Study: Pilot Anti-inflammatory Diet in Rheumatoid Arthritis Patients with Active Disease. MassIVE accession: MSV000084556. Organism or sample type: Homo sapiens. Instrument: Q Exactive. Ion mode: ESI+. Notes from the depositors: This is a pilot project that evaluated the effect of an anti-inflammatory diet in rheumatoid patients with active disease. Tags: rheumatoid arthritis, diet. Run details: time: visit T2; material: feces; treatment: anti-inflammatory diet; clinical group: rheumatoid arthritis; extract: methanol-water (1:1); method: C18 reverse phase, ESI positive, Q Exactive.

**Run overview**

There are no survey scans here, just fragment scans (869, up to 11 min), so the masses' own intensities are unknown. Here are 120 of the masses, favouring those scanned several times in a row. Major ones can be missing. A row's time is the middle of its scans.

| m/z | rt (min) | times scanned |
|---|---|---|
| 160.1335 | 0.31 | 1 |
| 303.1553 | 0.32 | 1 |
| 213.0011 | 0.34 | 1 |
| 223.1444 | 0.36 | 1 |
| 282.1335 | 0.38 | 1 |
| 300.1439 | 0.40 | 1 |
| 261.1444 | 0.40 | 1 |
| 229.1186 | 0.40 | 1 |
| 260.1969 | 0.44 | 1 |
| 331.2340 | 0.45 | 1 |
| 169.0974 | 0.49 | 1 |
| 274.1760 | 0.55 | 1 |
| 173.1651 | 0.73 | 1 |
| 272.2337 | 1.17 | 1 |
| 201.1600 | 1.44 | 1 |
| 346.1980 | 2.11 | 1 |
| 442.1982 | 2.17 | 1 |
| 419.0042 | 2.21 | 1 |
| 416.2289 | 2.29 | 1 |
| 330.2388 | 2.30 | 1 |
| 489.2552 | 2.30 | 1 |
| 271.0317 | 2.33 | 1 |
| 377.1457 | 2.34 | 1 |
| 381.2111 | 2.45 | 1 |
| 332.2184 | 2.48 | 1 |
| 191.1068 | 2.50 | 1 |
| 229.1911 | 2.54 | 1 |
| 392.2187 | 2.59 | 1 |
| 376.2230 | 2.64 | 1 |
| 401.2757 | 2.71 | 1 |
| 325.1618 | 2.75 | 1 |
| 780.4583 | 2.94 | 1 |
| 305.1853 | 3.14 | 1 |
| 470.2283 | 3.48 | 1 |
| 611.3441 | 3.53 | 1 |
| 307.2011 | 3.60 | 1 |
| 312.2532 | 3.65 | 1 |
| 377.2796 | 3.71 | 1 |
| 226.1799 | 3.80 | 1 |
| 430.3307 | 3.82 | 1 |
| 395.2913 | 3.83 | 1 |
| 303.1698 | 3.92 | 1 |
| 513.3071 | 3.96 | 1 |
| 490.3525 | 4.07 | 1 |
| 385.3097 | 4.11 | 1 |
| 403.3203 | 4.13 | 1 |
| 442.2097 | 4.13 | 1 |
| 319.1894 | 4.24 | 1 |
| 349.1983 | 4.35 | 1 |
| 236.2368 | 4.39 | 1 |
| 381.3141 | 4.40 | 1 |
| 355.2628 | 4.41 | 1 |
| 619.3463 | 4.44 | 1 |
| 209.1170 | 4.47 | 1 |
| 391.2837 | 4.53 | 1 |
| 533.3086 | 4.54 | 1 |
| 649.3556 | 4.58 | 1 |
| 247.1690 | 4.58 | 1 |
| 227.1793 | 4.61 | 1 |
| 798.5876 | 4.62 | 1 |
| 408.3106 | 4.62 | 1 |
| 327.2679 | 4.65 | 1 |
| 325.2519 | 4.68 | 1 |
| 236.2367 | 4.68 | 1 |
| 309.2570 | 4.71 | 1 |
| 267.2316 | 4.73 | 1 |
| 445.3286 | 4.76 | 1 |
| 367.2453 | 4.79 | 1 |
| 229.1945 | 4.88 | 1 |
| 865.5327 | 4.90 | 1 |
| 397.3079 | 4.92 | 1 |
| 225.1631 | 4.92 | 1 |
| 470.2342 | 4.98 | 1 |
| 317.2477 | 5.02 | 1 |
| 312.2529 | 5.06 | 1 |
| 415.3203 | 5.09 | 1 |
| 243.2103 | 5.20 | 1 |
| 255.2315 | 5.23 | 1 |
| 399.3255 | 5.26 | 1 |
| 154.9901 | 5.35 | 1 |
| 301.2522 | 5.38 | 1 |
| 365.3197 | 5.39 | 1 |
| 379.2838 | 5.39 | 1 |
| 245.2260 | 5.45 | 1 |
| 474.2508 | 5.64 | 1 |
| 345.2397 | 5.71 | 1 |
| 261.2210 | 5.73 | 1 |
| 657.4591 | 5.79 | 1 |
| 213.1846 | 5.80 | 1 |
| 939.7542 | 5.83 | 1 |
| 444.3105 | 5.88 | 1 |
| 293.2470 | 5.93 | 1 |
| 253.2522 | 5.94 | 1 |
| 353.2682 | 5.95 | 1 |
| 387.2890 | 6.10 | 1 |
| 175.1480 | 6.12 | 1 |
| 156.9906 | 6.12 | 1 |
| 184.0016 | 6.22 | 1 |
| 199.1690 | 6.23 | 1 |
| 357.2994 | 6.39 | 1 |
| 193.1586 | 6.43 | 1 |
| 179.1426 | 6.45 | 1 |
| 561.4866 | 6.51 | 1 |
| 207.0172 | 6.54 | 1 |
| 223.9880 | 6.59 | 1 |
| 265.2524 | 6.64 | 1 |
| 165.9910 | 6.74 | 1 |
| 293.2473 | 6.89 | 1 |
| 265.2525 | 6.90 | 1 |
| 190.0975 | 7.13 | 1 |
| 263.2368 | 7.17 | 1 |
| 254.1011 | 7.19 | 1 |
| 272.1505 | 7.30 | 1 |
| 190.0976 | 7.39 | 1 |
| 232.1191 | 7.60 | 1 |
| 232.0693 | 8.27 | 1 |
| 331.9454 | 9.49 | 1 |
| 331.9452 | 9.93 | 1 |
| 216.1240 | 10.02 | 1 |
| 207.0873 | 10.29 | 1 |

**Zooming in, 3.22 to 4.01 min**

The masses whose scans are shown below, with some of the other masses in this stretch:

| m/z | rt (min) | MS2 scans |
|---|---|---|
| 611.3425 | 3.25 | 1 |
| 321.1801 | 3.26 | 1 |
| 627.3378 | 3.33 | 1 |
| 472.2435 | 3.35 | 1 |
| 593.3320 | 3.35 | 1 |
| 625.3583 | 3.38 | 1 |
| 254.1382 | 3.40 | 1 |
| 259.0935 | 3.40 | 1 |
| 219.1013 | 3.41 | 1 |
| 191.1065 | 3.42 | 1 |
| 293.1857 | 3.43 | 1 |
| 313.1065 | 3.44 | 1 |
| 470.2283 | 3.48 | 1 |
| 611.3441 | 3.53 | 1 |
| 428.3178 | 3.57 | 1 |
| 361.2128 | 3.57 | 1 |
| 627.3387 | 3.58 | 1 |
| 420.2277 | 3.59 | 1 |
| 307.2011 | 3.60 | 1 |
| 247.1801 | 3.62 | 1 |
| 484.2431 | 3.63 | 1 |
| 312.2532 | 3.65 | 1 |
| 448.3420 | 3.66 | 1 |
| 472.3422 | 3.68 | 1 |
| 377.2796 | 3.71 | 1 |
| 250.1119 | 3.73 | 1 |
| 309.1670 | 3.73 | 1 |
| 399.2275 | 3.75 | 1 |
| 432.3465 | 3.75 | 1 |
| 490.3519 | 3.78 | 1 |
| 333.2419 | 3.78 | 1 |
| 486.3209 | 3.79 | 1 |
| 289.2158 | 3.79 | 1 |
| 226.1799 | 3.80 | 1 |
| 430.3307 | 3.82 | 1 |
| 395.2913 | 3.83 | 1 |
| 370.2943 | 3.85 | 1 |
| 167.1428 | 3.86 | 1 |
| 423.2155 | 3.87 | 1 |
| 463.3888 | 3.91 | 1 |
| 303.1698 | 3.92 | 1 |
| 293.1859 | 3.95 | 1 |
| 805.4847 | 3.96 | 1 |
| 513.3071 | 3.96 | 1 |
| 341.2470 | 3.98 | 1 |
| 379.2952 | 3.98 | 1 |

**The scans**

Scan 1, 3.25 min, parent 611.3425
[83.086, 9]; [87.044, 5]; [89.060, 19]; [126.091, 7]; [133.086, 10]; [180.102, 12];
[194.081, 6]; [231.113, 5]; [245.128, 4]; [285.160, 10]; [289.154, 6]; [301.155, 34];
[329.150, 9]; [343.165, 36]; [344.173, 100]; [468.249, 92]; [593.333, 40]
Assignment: C33H47N4O7+; most likely C33H46N4O7 as [M+H]+. No structure assigned. Likely class: Tetrapyrroles and derivatives.
Fragment ions:
  m/z 83.086 C6H11+
  m/z 87.044 C4H7O2+
  m/z 126.091 C7H12NO+
  m/z 180.102 C10H14NO2+
  m/z 194.081 C10H12NO3+
  m/z 231.113 C13H15N2O2+
  m/z 245.128 C14H17N2O2+
  m/z 285.160 C17H21N2O2+
  m/z 289.154 C16H21N2O3+
  m/z 301.155 C17H21N2O3+
  m/z 329.150 C18H21N2O4+
  m/z 343.165 C19H23N2O4+
  m/z 344.173 C19H24N2O4+•
  m/z 468.249 C26H34N3O5+ (C7H13NO2 lost)
  m/z 593.333 C33H45N4O6+ (H2O lost)

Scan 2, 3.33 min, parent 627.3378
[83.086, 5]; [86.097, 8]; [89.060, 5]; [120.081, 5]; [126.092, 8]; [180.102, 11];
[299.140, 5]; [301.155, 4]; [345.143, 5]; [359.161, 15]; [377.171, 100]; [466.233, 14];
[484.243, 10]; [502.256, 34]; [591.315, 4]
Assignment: Best ion formula, uncertain: C33H47N4O8+.
Fragment ions:
  m/z 83.086 C6H11+
  m/z 86.097 C5H12N+
  m/z 120.081 C8H10N+
  m/z 126.092 C7H12NO+
  m/z 180.102 C10H14NO2+
  m/z 299.140 C17H19N2O3+
  m/z 301.155 C17H21N2O3+
  m/z 359.161 C19H23N2O5+
  m/z 377.171 C19H25N2O6+
  m/z 466.233 C26H32N3O5+ (C7H15NO3 lost)
  m/z 484.243 C26H34N3O6+ (C7H13NO2 lost)
  m/z 502.256 C26H36N3O7+ (C7H11NO lost)

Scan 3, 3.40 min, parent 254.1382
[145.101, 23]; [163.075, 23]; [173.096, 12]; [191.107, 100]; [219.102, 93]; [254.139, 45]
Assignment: C13H16O4, seen as [M+NH4]+; assigned to Ibuprofen carboxy acid, CC(Cc1ccc(C(C)C(=O)O)cc1)C(=O)O. Likely class: Phenylpropanoic acids.
Fragment ions:
  m/z 145.101 C11H13+ (C2H7NO4 lost)
  m/z 163.075 C10H11O2+ (C3H9NO2 lost)
  m/z 173.096 C12H13O+
  m/z 191.107 C12H15O2+ (CH5NO2 lost)
  m/z 219.102 C13H15O3+ (H2O + NH3 lost)
  m/z 254.139 C13H20NO4+ (precursor)
Ranked candidates for C13H16O4 [M+NH4]+:
  Ibuprofen carboxy acid, CC(Cc1ccc(C(C)C(=O)O)cc1)C(=O)O: 92%
  other: 8%

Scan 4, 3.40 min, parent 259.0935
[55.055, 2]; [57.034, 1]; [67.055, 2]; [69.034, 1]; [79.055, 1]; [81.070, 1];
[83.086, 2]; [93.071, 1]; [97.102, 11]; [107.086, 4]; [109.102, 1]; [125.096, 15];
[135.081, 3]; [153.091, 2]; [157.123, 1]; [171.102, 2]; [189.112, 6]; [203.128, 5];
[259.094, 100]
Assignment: Comes out with scan 3, and the two masses fit one molecule, C13H16O4, as [M+NH4]+ there and [M+Na]+ here. [M+Na]+ of C13H16O4, probably Ibuprofen carboxy acid, CC(Cc1ccc(C(C)C(=O)O)cc1)C(=O)O. Likely class: Phenylpropanoic acids. This ion alone may not settle the call.
Fragment ions:
  m/z 55.055 C4H7+
  m/z 57.034 C3H5O+
  m/z 67.055 C5H7+ (C8H9NaO4 lost)
  m/z 69.034 C4H5O+ (C9H11NaO3 lost)
  m/z 79.055 C6H7+ (C7H9NaO4 lost)
  m/z 81.070 C6H9+ (C7H7NaO4 lost)
  m/z 83.086 C6H11+ (C7H5NaO4 lost)
  m/z 93.071 C7H9+ (C6H7NaO4 lost)
  m/z 97.102 C7H13+ (C6H3NaO4 lost)
  m/z 107.086 C8H11+ (C5H5NaO4 lost)
  m/z 109.102 C8H13+ (C5H3NaO4 lost)
  m/z 125.096 C8H13O+ (C5H3NaO3 lost)
  m/z 135.081 C9H11O+ (C4H5NaO3 lost)
  m/z 153.091 C9H13O2+ (C4H3NaO2 lost)
  m/z 171.102 C9H15O3+ (C4HNaO lost)
  m/z 259.094 C13H16NaO4+ (precursor)

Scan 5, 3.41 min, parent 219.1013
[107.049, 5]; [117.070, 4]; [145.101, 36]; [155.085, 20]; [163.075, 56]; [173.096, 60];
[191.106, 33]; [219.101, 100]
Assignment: Elutes with scan 3, and together they fit one molecule, C13H16O4, as [M+NH4]+ there and [M+H-H2O]+ here. That would make the ion C13H15O3+.
Fragment ions:
  m/z 107.049 C7H7O+ (C6H8O2 lost)
  m/z 117.070 C9H9+ (C4H6O3 lost)
  m/z 145.101 C11H13+ (C2H2O3 lost)
  m/z 155.085 C12H11+ (CH2O2 + H2O lost)
  m/z 163.075 C10H11O2+ (C3H4O lost)
  m/z 173.096 C12H13O+ (CH2O2 lost)
  m/z 191.106 C12H15O2+ (CO lost)
  m/z 219.101 C13H15O3+ (precursor)

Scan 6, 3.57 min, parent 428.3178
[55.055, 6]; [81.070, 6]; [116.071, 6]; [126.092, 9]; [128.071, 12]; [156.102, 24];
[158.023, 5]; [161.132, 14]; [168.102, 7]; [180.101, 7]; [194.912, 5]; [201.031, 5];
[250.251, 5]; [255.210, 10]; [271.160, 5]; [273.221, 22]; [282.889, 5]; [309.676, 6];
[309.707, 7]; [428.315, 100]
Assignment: Fragments with one fitting formula: 161.132 C12H17+, 128.071 C6H10NO2+, 126.092 C7H12NO+, 116.071 C5H10NO2+, 81.070 C6H9+, 55.055 C4H7+. Formula: undetermined. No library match.

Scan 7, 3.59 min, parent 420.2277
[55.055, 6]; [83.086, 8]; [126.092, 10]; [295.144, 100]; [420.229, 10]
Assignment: Best ion formula, uncertain: C25H30N3O3+.
Fragment ions:
  m/z 55.055 C4H7+
  m/z 83.086 C6H11+
  m/z 126.092 C7H12NO+
  m/z 295.144 C18H19N2O2+ (C7H11NO lost)
  m/z 420.229 C25H30N3O3+ (precursor)

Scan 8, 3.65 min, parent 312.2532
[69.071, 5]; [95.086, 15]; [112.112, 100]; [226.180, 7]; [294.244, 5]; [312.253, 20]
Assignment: The ion is C18H34NO3+.
Fragment ions:
  m/z 69.071 C5H9+
  m/z 95.086 C7H11+
  m/z 112.112 C7H14N+
  m/z 226.180 C13H24NO2+ (C5H10O lost)
  m/z 294.244 C18H32NO2+ (H2O lost)
  m/z 312.253 C18H34NO3+ (precursor)

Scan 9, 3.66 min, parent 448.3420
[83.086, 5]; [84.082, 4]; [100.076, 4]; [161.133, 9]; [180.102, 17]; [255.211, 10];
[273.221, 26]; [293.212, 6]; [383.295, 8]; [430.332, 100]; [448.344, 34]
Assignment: The ion is C27H46NO4+. Likely class: Steroids and steroid derivatives.
Fragment ions:
  m/z 83.086 C6H11+
  m/z 84.082 C5H10N+
  m/z 100.076 C5H10NO+
  m/z 161.133 C12H17+
  m/z 180.102 C10H14NO2+
  m/z 255.211 C19H27+ (C8H19NO4 lost)
  m/z 273.221 C19H29O+ (C8H17NO3 lost)
  m/z 293.212 C18H29O3+ (C9H17NO lost)
  m/z 383.295 C26H39O2+
  m/z 430.332 C27H44NO3+ (H2O lost)
  m/z 448.344 C27H46NO4+ (precursor)

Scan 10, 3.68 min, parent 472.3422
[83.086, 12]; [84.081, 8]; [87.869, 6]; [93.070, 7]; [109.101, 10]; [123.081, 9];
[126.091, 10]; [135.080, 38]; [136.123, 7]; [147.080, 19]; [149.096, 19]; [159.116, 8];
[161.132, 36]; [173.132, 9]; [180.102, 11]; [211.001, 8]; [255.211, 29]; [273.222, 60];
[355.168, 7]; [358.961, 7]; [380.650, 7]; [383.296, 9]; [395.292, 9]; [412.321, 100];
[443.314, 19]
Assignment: The ion is C29H46NO4+. Likely class: Steroids and steroid derivatives.
Fragment ions:
  m/z 83.086 C6H11+
  m/z 84.081 C5H10N+
  m/z 93.070 C7H9+
  m/z 109.101 C8H13+
  m/z 123.081 C8H11O+
  m/z 126.091 C7H12NO+
  m/z 135.080 C9H11O+
  m/z 147.080 C10H11O+
  m/z 149.096 C10H13O+
  m/z 161.132 C12H17+
  m/z 173.132 C13H17+
  m/z 180.102 C10H14NO2+
  m/z 255.211 C19H27+
  m/z 273.222 C19H29O+ (C10H17NO3 lost)
  m/z 383.296 C26H39O2+ (C3H7NO2 lost)
  m/z 412.321 C27H42NO2+ (C2H4O2 lost)
  m/z 443.314 C28H43O4+ (CH3N lost)

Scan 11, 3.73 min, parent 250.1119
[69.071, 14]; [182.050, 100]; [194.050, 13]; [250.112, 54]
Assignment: Tentatively N-(3-methylbut-2-enyl)-2-methylsulfanyl-7H-purin-6-amine, CSc1nc(NCC=C(C)C)c2[nH]cnc2n1 (C11H15N5S, [M+H]+).
Fragment ions:
  m/z 69.071 C5H9+ (C6H7N5S lost)
  m/z 182.050 C6H8N5S+ (C5H8 lost)
  m/z 194.050 C7H8N5S+ (C4H8 lost)
  m/z 250.112 C11H16N5S+ (precursor)
Ranked candidates for C11H15N5S [M+H]+:
  N-(3-methylbut-2-enyl)-2-methylsulfanyl-7H-purin-6-amine, CSc1nc(NCC=C(C)C)c2[nH]cnc2n1: 62%
  other: 38%

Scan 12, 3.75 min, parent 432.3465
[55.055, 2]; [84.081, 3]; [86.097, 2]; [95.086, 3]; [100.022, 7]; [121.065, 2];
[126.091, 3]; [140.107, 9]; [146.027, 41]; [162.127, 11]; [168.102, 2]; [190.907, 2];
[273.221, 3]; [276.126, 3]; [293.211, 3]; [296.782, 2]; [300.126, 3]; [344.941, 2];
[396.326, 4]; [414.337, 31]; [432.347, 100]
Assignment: C27H46NO3+; most likely C27H45NO3 as [M+H]+. No structure assigned. Likely class: Steroids and steroid derivatives.
Fragment ions:
  m/z 55.055 C4H7+
  m/z 84.081 C5H10N+
  m/z 86.097 C5H12N+
  m/z 95.086 C7H11+
  m/z 121.065 C8H9O+
  m/z 126.091 C7H12NO+
  m/z 140.107 C8H14NO+
  m/z 162.127 C11H16N+
  m/z 168.102 C9H14NO2+
  m/z 273.221 C19H29O+ (C8H17NO2 lost)
  m/z 293.211 C18H29O3+ (C9H17N lost)
  m/z 396.326 C27H42NO+ (2 H2O lost)
  m/z 414.337 C27H44NO2+ (H2O lost)
  m/z 432.347 C27H46NO3+ (precursor)
Ranked candidates for C27H45NO3 [M+H]+:
  CC1CNC2C(C)C3C(CC4C5CCC6CC(O)CCC6(C)C5CCC43C)OC2(O)C1: 6%
  Peimine, CC1CCC2N(C1)CC1C3CC4C(CC(O)C5CC(O)CCC54C)C3CCC1C2(C)O: 6%
  other: 88%

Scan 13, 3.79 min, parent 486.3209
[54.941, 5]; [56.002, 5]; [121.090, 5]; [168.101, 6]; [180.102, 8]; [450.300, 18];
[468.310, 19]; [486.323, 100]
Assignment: The ion is C29H44NO5+.
Fragment ions:
  m/z 180.102 C10H14NO2+
  m/z 450.300 C29H40NO3+ (2 H2O lost)
  m/z 468.310 C29H42NO4+ (H2O lost)
  m/z 486.323 C29H44NO5+ (precursor)
Ranked candidates for C29H43NO5 [M+H]+:
  CC12CCC3C(CCC4(O)CC(O)CCC34C=NC3CCCCC3)C1(O)CCC2C1=CC(=O)OC1: 40%
  CC1CC(=O)C2CC(O)C3C(C)(CC45OC(=O)CC3(C)C4(C)CCC34CC(C)CC(CN35)O4)C2C1: 16%
  other: 44%

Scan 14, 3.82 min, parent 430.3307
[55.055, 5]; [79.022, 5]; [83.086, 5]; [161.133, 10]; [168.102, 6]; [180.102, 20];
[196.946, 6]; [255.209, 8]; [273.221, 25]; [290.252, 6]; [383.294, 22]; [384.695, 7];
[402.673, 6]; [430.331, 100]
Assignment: The ion is C27H44NO3+. Possibly formed in the source.
Fragment ions:
  m/z 55.055 C4H7+
  m/z 83.086 C6H11+
  m/z 161.133 C12H17+
  m/z 168.102 C9H14NO2+
  m/z 180.102 C10H14NO2+
  m/z 273.221 C19H29O+ (C8H15NO2 lost)
  m/z 383.294 C26H39O2+ (CH5NO lost)
  m/z 430.331 C27H44NO3+ (precursor)

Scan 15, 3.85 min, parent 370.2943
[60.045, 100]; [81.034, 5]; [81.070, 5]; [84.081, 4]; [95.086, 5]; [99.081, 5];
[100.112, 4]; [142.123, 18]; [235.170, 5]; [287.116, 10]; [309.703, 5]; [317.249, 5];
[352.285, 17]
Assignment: The ion is C21H40NO4+.
Fragment ions:
  m/z 60.045 C2H6NO+
  m/z 81.034 C5H5O+
  m/z 81.070 C6H9+
  m/z 84.081 C5H10N+
  m/z 95.086 C7H11+
  m/z 99.081 C6H11O+
  m/z 100.112 C6H14N+
  m/z 142.123 C8H16NO+
  m/z 317.249 C21H33O2+ (2 H2O + NH3 lost)
  m/z 352.285 C21H38NO3+ (H2O lost)

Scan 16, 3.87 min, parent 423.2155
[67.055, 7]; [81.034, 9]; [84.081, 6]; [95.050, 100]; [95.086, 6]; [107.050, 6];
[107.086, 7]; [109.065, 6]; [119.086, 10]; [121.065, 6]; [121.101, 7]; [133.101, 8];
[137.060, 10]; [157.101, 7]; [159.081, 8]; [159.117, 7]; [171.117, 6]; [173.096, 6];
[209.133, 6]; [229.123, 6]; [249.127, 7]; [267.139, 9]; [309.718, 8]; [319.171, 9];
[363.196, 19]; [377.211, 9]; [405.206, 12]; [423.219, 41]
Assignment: The ion is C26H31O5+.
Fragment ions:
  m/z 67.055 C5H7+
  m/z 81.034 C5H5O+
  m/z 95.050 C6H7O+
  m/z 95.086 C7H11+
  m/z 107.050 C7H7O+
  m/z 107.086 C8H11+
  m/z 109.065 C7H9O+
  m/z 119.086 C9H11+
  m/z 121.065 C8H9O+
  m/z 121.101 C9H13+
  m/z 133.101 C10H13+
  m/z 137.060 C8H9O2+
  m/z 157.101 C12H13+
  m/z 159.081 C11H11O+
  m/z 159.117 C12H15+
  m/z 171.117 C13H15+
  m/z 173.096 C12H13O+
  m/z 209.133 C16H17+
  m/z 229.123 C15H17O2+ (C11H14O3 lost)
  m/z 249.127 C18H17O+ (C8H14O4 lost)
  m/z 267.139 C18H19O2+ (C8H12O3 lost)
  m/z 319.171 C22H23O2+ (C4H8O3 lost)
  m/z 363.196 C24H27O3+ (C2H4O2 lost)
  m/z 377.211 C25H29O3+ (CH2O2 lost)
  m/z 405.206 C26H29O4+ (H2O lost)
  m/z 423.219 C26H31O5+ (precursor)

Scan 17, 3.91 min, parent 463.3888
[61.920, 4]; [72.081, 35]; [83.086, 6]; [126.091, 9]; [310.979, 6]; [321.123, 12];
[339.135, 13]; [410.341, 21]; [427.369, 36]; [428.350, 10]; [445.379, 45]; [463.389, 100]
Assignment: C28H51N2O3+; most likely C28H50N2O3 as [M+H]+. No structure assigned. Likely class: Steroids and steroid derivatives.
Fragment ions:
  m/z 72.081 C4H10N+
  m/z 83.086 C6H11+
  m/z 126.091 C7H12NO+
  m/z 410.341 C28H44NO+ (2 H2O + NH3 lost)
  m/z 427.369 C28H47N2O+ (2 H2O lost)
  m/z 445.379 C28H49N2O2+ (H2O lost)
  m/z 463.389 C28H51N2O3+ (precursor)

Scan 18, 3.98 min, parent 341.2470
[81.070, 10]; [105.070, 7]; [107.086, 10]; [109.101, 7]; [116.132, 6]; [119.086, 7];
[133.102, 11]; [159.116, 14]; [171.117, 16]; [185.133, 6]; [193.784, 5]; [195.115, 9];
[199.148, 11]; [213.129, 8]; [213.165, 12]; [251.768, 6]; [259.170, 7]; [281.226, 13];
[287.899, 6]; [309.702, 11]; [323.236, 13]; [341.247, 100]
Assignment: The ion is C23H33O2+. Likely class: Steroids and steroid derivatives.
Fragment ions:
  m/z 81.070 C6H9+
  m/z 105.070 C8H9+
  m/z 107.086 C8H11+
  m/z 109.101 C8H13+
  m/z 119.086 C9H11+
  m/z 133.102 C10H13+
  m/z 159.116 C12H15+ (C11H18O2 lost)
  m/z 171.117 C13H15+ (C10H18O2 lost)
  m/z 185.133 C14H17+ (C9H16O2 lost)
  m/z 199.148 C15H19+ (C8H14O2 lost)
  m/z 213.129 C15H17O+ (C8H16O lost)
  m/z 213.165 C16H21+ (C7H12O2 lost)
  m/z 259.170 C17H23O2+ (C6H10 lost)
  m/z 281.226 C21H29+ (C2H4O2 lost)
  m/z 341.247 C23H33O2+ (precursor)

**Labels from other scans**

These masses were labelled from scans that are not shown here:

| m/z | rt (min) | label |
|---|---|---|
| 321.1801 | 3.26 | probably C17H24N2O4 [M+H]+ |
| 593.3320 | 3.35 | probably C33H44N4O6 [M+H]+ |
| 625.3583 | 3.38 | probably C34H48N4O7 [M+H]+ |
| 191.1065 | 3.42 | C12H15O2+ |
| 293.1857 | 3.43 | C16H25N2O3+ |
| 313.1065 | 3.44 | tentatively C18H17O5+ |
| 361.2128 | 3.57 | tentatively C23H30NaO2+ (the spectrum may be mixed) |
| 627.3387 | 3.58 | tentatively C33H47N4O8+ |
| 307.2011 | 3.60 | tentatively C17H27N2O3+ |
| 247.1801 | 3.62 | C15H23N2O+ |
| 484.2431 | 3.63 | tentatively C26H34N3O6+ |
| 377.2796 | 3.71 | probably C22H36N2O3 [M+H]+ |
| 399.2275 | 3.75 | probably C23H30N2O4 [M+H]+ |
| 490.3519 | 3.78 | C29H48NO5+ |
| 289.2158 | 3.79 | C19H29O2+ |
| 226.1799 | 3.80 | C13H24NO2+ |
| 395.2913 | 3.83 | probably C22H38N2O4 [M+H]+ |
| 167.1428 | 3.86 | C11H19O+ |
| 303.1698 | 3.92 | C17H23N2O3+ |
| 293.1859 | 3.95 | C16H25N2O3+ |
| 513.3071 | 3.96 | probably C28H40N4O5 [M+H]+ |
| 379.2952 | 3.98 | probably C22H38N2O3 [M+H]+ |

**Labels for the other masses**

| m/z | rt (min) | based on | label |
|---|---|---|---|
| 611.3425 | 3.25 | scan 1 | probably C33H46N4O7 [M+H]+ |
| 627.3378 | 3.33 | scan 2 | tentatively C33H47N4O8+ |
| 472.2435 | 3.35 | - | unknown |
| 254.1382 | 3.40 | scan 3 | Ibuprofen carboxy acid, C13H16O4 [M+NH4]+ |
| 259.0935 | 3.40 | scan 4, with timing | probably [M+Na]+ of the molecule that gives 254.1382 (Ibuprofen carboxy acid) |
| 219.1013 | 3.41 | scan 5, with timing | probably [M+H-H2O]+ of the molecule that gives 254.1382 (Ibuprofen carboxy acid) |
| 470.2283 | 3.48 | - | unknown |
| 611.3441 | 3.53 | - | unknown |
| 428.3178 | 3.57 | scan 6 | unknown |
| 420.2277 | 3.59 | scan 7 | tentatively C25H30N3O3+ |
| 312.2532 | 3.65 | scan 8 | C18H34NO3+ |
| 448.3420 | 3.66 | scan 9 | C27H46NO4+ |
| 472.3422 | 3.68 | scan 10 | C29H46NO4+ |
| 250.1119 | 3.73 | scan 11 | tentatively N-(3-methylbut-2-enyl)-2-methylsulfanyl-7H-purin-6-amine, C11H15N5S [M+H]+ |
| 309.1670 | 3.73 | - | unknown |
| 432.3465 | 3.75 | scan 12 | probably C27H45NO3 [M+H]+ |
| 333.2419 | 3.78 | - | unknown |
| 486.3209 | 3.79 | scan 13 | C29H44NO5+ |
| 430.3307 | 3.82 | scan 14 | probably C27H44NO3+ |
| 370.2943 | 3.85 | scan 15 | C21H40NO4+ |
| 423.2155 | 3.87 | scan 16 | C26H31O5+ |
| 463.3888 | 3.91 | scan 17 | probably C28H50N2O3 [M+H]+ |
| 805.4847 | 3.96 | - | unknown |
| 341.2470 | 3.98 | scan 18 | C23H33O2+ |

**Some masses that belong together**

- At 3.40 min, 3 masses probably come from one molecule, Ibuprofen carboxy acid (C13H16O4): 254.1382 [M+NH4]+, 259.0935 [M+Na]+ and 219.1013 [M+H-H2O]+.